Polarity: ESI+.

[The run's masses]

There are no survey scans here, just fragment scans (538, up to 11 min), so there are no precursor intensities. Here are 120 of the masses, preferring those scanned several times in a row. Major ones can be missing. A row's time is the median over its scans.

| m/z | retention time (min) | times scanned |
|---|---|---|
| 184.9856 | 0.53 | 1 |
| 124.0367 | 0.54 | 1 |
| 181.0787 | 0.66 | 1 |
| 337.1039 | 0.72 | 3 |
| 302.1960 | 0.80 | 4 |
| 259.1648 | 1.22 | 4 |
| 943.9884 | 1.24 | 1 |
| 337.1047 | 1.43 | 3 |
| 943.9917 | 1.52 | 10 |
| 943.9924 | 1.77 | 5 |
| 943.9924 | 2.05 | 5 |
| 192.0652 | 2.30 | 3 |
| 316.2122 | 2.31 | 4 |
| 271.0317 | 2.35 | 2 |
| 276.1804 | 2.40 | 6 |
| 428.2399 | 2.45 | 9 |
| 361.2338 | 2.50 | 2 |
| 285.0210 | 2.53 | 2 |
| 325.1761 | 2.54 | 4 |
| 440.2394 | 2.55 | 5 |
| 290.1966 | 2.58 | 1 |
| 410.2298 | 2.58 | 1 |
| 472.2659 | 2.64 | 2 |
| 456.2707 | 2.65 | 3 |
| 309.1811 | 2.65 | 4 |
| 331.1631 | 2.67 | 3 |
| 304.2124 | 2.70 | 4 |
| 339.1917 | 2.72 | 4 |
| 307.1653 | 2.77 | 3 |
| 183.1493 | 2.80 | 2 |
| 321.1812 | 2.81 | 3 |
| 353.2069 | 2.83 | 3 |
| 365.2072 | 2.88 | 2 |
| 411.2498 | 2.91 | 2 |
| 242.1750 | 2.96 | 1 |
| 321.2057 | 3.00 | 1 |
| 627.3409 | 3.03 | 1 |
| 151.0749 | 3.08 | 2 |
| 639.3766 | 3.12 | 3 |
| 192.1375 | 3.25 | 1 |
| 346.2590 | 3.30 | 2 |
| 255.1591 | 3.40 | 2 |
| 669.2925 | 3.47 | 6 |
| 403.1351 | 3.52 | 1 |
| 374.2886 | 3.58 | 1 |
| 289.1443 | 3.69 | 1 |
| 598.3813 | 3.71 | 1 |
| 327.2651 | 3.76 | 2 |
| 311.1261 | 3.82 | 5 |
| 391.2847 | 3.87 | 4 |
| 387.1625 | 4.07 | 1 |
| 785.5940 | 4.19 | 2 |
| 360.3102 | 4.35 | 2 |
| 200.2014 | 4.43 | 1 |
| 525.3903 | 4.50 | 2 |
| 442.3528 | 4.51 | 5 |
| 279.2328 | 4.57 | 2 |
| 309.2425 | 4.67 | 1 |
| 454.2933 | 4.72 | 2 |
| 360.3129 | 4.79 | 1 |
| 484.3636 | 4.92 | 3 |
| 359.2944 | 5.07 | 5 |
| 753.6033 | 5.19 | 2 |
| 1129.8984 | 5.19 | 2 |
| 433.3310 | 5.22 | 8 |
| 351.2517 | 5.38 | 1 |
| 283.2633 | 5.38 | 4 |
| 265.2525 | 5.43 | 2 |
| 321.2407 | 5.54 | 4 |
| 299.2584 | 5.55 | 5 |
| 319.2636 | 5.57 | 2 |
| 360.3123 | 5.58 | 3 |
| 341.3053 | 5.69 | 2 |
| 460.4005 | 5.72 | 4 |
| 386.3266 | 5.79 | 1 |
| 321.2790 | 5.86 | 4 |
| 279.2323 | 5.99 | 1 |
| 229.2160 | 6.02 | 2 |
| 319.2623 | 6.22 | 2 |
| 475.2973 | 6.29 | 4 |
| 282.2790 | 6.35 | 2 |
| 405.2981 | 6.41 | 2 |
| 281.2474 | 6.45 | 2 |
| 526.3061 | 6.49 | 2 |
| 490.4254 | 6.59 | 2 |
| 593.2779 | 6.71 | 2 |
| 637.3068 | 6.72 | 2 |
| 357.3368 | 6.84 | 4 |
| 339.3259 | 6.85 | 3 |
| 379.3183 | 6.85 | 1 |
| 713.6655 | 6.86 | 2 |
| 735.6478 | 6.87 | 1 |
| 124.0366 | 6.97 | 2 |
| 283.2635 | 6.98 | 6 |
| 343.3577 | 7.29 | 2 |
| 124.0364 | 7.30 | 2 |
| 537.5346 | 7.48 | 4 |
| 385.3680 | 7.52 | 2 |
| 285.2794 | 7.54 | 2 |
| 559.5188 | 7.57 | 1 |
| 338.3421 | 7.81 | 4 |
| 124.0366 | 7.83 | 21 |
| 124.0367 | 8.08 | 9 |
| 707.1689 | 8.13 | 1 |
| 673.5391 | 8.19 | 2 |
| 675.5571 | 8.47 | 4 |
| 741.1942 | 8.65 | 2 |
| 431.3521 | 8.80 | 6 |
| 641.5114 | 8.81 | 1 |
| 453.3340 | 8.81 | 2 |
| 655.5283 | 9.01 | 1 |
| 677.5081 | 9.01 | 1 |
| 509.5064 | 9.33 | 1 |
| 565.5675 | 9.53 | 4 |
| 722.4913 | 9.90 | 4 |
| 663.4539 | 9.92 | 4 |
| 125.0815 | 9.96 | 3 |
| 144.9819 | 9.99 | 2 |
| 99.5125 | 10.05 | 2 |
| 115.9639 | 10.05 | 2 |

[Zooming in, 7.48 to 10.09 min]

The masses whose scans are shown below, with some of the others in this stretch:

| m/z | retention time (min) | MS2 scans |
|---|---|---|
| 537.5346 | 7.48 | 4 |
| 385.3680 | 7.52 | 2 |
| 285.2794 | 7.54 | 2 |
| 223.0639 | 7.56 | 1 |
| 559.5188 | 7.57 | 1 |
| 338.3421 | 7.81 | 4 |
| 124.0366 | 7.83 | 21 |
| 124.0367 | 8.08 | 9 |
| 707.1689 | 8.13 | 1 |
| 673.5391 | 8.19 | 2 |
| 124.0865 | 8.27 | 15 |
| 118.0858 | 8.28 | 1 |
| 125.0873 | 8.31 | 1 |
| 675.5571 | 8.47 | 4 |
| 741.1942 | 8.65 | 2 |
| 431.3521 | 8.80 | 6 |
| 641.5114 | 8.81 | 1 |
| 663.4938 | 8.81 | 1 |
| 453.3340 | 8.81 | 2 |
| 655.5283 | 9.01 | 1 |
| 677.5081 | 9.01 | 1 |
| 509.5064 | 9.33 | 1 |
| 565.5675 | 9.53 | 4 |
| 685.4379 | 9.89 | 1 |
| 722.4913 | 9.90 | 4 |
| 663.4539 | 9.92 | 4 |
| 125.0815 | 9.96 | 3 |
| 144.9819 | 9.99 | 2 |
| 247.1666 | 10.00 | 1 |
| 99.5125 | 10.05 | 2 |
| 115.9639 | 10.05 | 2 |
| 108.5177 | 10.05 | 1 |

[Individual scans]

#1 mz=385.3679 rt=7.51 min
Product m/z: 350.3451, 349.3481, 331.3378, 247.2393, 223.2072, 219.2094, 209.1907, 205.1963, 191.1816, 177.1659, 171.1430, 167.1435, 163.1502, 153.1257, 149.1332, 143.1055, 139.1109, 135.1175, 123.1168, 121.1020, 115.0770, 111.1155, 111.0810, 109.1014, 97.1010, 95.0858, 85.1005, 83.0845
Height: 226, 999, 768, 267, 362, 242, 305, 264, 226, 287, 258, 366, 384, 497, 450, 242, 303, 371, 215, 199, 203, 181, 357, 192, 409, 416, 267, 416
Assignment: Likely formula C24H48O3 ([M+H]+, ion C24H49O3+). Confidence 0.91. Likely class: Fatty Acyls.
Assigned peaks:
  83.0845: C6H11+
  85.1005: C6H13+
  95.0858: C7H11+
  97.1010: C7H13+
  109.1014: C8H13+
  111.0810: C7H11O+
  121.1020: C9H13+
  123.1168: C9H15+
  135.1175: C10H15+
  139.1109: C9H15O+
  143.1055: C8H15O2+
  149.1332: C11H17+
  167.1435: C11H19O+
  205.1963: C15H25+
  209.1907: C14H25O+
  331.3378: C24H43+ (3 H2O lost)
  349.3481: C24H45O+ (2 H2O lost)
Possible structures for C24H48O3 [M+H]+ (probability):
  24-hydroxytetracosanoate, O=C(O)CCCCCCCCCCCCCCCCCCCCCCCO, p=0.32
  17-hydroxytetracosanoic acid, CCCCCCCC(O)CCCCCCCCCCCCCCCC(=O)O, p=0.03
  not listed, p=0.65

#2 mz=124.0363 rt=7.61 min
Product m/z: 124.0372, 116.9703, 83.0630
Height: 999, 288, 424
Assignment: Tentative composition C4H7NNaO2+. A better scan would help confirm this.

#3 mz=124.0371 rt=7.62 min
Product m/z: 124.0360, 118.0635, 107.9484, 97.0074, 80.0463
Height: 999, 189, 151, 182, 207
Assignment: Tentative composition C4H7NNaO2+.

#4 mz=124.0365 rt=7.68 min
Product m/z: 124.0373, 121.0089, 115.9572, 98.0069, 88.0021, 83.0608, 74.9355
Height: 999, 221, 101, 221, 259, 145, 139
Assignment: Tentative composition C4H7NNaO2+. A better scan would help confirm this.

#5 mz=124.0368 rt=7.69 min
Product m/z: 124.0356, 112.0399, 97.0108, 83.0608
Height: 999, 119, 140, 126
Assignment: Tentative composition C4H7NNaO2+. A better scan would help confirm this.

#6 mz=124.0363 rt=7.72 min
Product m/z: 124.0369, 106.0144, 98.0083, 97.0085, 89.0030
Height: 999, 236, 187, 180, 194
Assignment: Tentative composition C4H7NNaO2+. A better scan would help confirm this.

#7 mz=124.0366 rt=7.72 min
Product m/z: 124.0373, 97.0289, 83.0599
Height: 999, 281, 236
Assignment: Tentative composition C4H7NNaO2+. A better scan would help confirm this.

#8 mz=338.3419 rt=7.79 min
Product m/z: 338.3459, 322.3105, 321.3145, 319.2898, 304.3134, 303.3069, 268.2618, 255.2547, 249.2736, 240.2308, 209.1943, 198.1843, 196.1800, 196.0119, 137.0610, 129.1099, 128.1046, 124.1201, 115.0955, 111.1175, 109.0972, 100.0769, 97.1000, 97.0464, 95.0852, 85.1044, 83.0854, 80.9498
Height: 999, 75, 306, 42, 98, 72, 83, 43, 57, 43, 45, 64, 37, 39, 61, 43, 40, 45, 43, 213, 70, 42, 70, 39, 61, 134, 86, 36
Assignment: Precursor loses NH3 to 321.3145. Small ions: 111.1175 C8H15+, 97.1000 C7H13+, 95.0852 C7H11+, 83.0854 C6H11+.

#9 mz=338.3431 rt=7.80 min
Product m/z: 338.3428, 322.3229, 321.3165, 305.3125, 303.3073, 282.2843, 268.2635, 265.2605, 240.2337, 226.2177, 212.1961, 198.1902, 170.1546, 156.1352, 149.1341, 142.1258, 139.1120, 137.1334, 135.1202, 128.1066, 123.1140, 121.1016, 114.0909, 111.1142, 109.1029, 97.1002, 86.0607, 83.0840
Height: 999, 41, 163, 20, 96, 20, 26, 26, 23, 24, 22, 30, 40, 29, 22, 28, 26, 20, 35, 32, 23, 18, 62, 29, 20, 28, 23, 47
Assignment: Likely the lipid FA 22:1 amide (C22H43NO, [M+H]+).

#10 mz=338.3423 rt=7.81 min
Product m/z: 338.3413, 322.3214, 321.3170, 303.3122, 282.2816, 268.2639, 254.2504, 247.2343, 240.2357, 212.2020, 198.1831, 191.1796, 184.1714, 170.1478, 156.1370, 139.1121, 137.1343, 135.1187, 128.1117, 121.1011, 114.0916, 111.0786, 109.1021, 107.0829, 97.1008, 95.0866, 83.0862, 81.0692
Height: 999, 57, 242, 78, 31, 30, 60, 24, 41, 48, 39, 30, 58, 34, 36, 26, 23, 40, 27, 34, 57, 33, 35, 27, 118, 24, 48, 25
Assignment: Tentatively the lipid FA 22:1 amide (C22H43NO, [M+H]+). Confidence 0.53.
Assigned peaks:
  81.0692: C6H9+
  83.0862: C6H11+
  97.1008: C7H13+
  109.1021: C8H13+
  114.0916: C6H12NO+
  121.1011: C9H13+
  139.1121: C9H15O+
  156.1370: C9H18NO+
  212.2020: C13H26NO+
  268.2639: C17H34NO+ (C5H10 lost)
  321.3170: C22H41O+ (NH3 lost)
  338.3413: C22H44NO+ (precursor)

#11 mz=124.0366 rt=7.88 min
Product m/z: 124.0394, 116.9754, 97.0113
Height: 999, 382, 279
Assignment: Tentative composition C6H6NO2+.

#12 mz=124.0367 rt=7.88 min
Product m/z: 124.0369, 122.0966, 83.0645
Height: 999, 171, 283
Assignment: Tentative composition C4H7NNaO2+. A better scan would help confirm this.

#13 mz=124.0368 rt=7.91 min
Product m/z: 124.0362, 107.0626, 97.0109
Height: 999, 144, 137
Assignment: Tentative composition C4H7NNaO2+. A better scan would help confirm this.

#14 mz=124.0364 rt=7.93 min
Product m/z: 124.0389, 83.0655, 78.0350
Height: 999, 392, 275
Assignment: Tentative composition C4H7NNaO2+. A better scan would help confirm this.

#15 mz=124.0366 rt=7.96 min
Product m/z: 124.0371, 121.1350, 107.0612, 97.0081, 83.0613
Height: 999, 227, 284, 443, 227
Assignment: Tentative composition C4H7NNaO2+. A better scan would help confirm this.

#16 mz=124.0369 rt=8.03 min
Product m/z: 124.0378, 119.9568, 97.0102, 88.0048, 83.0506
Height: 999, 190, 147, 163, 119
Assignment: Tentative composition C4H7NNaO2+. A better scan would help confirm this.

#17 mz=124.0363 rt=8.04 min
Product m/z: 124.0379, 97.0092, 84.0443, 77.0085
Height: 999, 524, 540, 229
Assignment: Tentative composition C4H7NNaO2+. A better scan would help confirm this.

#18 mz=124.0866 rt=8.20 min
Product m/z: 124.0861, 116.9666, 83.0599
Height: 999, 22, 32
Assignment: Ion formula C6H10N3+; adduct and structure open. Confidence 0.97. Likely class: Diazines. A better scan would help confirm this.
Assigned peaks:
  83.0599: C4H7N2+ (C2H3N lost)
  124.0861: C6H10N3+ (precursor)

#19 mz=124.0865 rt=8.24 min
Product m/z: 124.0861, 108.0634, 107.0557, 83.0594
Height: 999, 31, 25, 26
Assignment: Ion formula C6H10N3+; adduct and structure open.

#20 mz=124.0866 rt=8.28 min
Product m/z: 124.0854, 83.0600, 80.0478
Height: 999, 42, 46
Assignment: Ion formula C6H10N3+; adduct and structure open. A better scan would help confirm this.

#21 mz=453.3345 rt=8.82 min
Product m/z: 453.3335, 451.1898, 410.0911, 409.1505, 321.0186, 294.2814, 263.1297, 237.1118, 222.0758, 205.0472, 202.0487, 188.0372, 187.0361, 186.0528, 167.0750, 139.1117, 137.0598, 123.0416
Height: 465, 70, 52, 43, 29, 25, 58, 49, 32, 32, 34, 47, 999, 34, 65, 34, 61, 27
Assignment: Ion formula C28H46NaO3+; adduct and structure open. This ion alone may not settle the call. Confidence 0.90.
Assigned peaks:
  137.0598: C8H9O2+
  187.0361: C9H8NaO3+
  453.3335: C28H46NaO3+ (precursor)

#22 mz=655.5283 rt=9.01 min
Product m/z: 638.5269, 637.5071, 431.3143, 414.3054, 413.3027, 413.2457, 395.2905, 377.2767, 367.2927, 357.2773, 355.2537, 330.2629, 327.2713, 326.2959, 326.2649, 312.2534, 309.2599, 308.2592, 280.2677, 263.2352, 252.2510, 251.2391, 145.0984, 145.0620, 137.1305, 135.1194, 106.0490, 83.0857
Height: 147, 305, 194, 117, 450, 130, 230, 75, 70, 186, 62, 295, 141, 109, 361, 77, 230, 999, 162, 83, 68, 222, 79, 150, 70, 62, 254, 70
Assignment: [M+H]+ of C37H70N2O7; a weak lead is NAGlySer 15:0/17:0, CCCCCCCCCCCCCCC(=O)OC(CCCCCCCC)CCCCCCCC(=O)NCC(=O)NC(CO)C(=O)O or something close to it. A better scan would help confirm this. Confidence 0.69.
Assigned peaks:
  83.0857: C6H11+
  106.0490: C3H8NO3+
  263.2352: C18H31O+
  308.2592: C19H34NO2+
  312.2534: C18H34NO3+
  326.2959: C24H38+•
  330.2629: C18H36NO4+
  357.2773: C24H37O2+
  367.2927: C21H39N2O3+
  395.2905: C22H39N2O4+
  413.3027: C22H41N2O5+
Possible structures for C37H70N2O7 [M+H]+ (probability):
  NAGlySer 15:0/17:0, CCCCCCCCCCCCCCC(=O)OC(CCCCCCCC)CCCCCCCC(=O)NCC(=O)NC(CO)C(=O)O, p=0.31
  CC(C)CCCCCCCCCCCC(=O)OC(CCCCCCCCCCCC(C)C)CC(=O)NCC(=O)NC(CO)C(=O)O, p=0.17
  CCCCCCCCCCCCCCCCCCCC(=O)OC(CCCCC)CCCCCC(=O)NCC(=O)NC(CO)C(=O)O, p=0.05
  CCCCCCCCCCCCCC(CCCCCCCC(=O)NCC(=O)NC(CO)C(=O)O)OC(=O)CCCCCCCCC, p=0.05
  CCCCCCCCCCCCCCCC(=O)OC(CCCCCCCCCCCCCC)C(=O)NCC(=O)NC(CO)C(=O)O, p=0.04
  not listed, p=0.38

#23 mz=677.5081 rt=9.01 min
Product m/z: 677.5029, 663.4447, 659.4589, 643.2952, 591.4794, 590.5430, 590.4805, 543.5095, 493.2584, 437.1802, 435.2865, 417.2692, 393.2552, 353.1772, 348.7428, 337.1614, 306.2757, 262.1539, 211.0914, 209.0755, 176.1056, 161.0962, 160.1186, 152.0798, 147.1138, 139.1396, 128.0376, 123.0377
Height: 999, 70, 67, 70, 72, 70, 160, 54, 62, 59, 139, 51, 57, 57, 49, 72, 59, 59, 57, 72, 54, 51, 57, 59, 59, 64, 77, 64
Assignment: Appears at about the same time as scan 22, and together they fit one molecule, C37H70N2O7, as [M+H]+ there and [M+Na]+ here. That would make the ion C37H70N2NaO7+.

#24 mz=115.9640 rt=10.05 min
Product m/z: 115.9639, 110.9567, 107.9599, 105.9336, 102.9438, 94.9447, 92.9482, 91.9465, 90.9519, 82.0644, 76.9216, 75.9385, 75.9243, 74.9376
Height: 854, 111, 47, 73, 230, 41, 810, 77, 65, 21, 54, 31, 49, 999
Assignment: Reads as inorganic or metal-containing ion. Confidence 0.80.

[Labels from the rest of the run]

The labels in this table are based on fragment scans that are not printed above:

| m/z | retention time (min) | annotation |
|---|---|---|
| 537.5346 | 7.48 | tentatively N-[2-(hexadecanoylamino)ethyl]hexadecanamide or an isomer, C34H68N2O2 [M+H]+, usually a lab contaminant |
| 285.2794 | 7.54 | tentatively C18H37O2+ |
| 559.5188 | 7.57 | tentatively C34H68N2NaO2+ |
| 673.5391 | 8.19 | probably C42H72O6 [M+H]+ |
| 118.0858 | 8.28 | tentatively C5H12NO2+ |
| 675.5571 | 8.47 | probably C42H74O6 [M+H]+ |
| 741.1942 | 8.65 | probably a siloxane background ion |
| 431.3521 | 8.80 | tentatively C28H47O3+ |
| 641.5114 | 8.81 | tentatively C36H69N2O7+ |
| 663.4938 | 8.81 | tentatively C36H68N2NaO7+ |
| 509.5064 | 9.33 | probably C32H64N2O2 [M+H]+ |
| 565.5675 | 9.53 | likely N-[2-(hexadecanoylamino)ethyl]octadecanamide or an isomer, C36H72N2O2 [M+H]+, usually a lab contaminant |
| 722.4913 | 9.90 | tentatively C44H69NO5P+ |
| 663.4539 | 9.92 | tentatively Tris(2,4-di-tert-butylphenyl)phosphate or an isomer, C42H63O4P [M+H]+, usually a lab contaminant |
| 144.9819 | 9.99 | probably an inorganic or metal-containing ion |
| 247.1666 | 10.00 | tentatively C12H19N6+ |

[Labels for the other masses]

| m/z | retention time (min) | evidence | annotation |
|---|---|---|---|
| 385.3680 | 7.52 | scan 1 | probably C24H48O3 [M+H]+ |
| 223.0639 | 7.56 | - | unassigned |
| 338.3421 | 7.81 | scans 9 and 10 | likely FA 22:1 amide, C22H43NO [M+H]+, usually a lab contaminant |
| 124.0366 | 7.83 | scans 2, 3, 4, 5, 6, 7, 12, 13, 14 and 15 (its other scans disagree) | tentatively C4H7NNaO2+ |
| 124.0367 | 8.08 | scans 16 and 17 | tentatively C4H7NNaO2+ |
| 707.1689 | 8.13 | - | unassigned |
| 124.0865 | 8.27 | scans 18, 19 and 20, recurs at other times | probably C6H10N3+ (perhaps background, or a peak's tail) |
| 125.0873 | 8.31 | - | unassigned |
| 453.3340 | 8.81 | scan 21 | probably C28H46NaO3+ |
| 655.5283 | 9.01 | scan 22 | tentatively NAGlySer 15:0/17:0 or an isomer, C37H70N2O7 [M+H]+ |
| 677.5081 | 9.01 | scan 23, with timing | probably [M+Na]+ of the molecule that gives 655.5283 (tentatively NAGlySer 15:0/17:0 or an isomer) |
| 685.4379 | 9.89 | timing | probably [M+Na]+ of the molecule that gives 663.4539 (tentatively Tris(2,4-di-tert-butylphenyl)phosphate or an isomer), usually a lab contaminant |
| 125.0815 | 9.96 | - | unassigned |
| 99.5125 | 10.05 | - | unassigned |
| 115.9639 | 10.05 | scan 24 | probably an inorganic or metal-containing ion |
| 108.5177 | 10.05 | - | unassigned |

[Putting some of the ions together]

- At 9.01 min, 2 masses probably come from one molecule, tentatively NAGlySer 15:0/17:0 or an isomer (C37H70N2O7): 655.5283 [M+H]+ and 677.5081 [M+Na]+.
- At 9.92 min, 2 masses probably come from one molecule, tentatively Tris(2,4-di-tert-butylphenyl)phosphate or an isomer (C42H63O4P), usually a lab contaminant: 663.4539 [M+H]+ and 685.4379 [M+Na]+.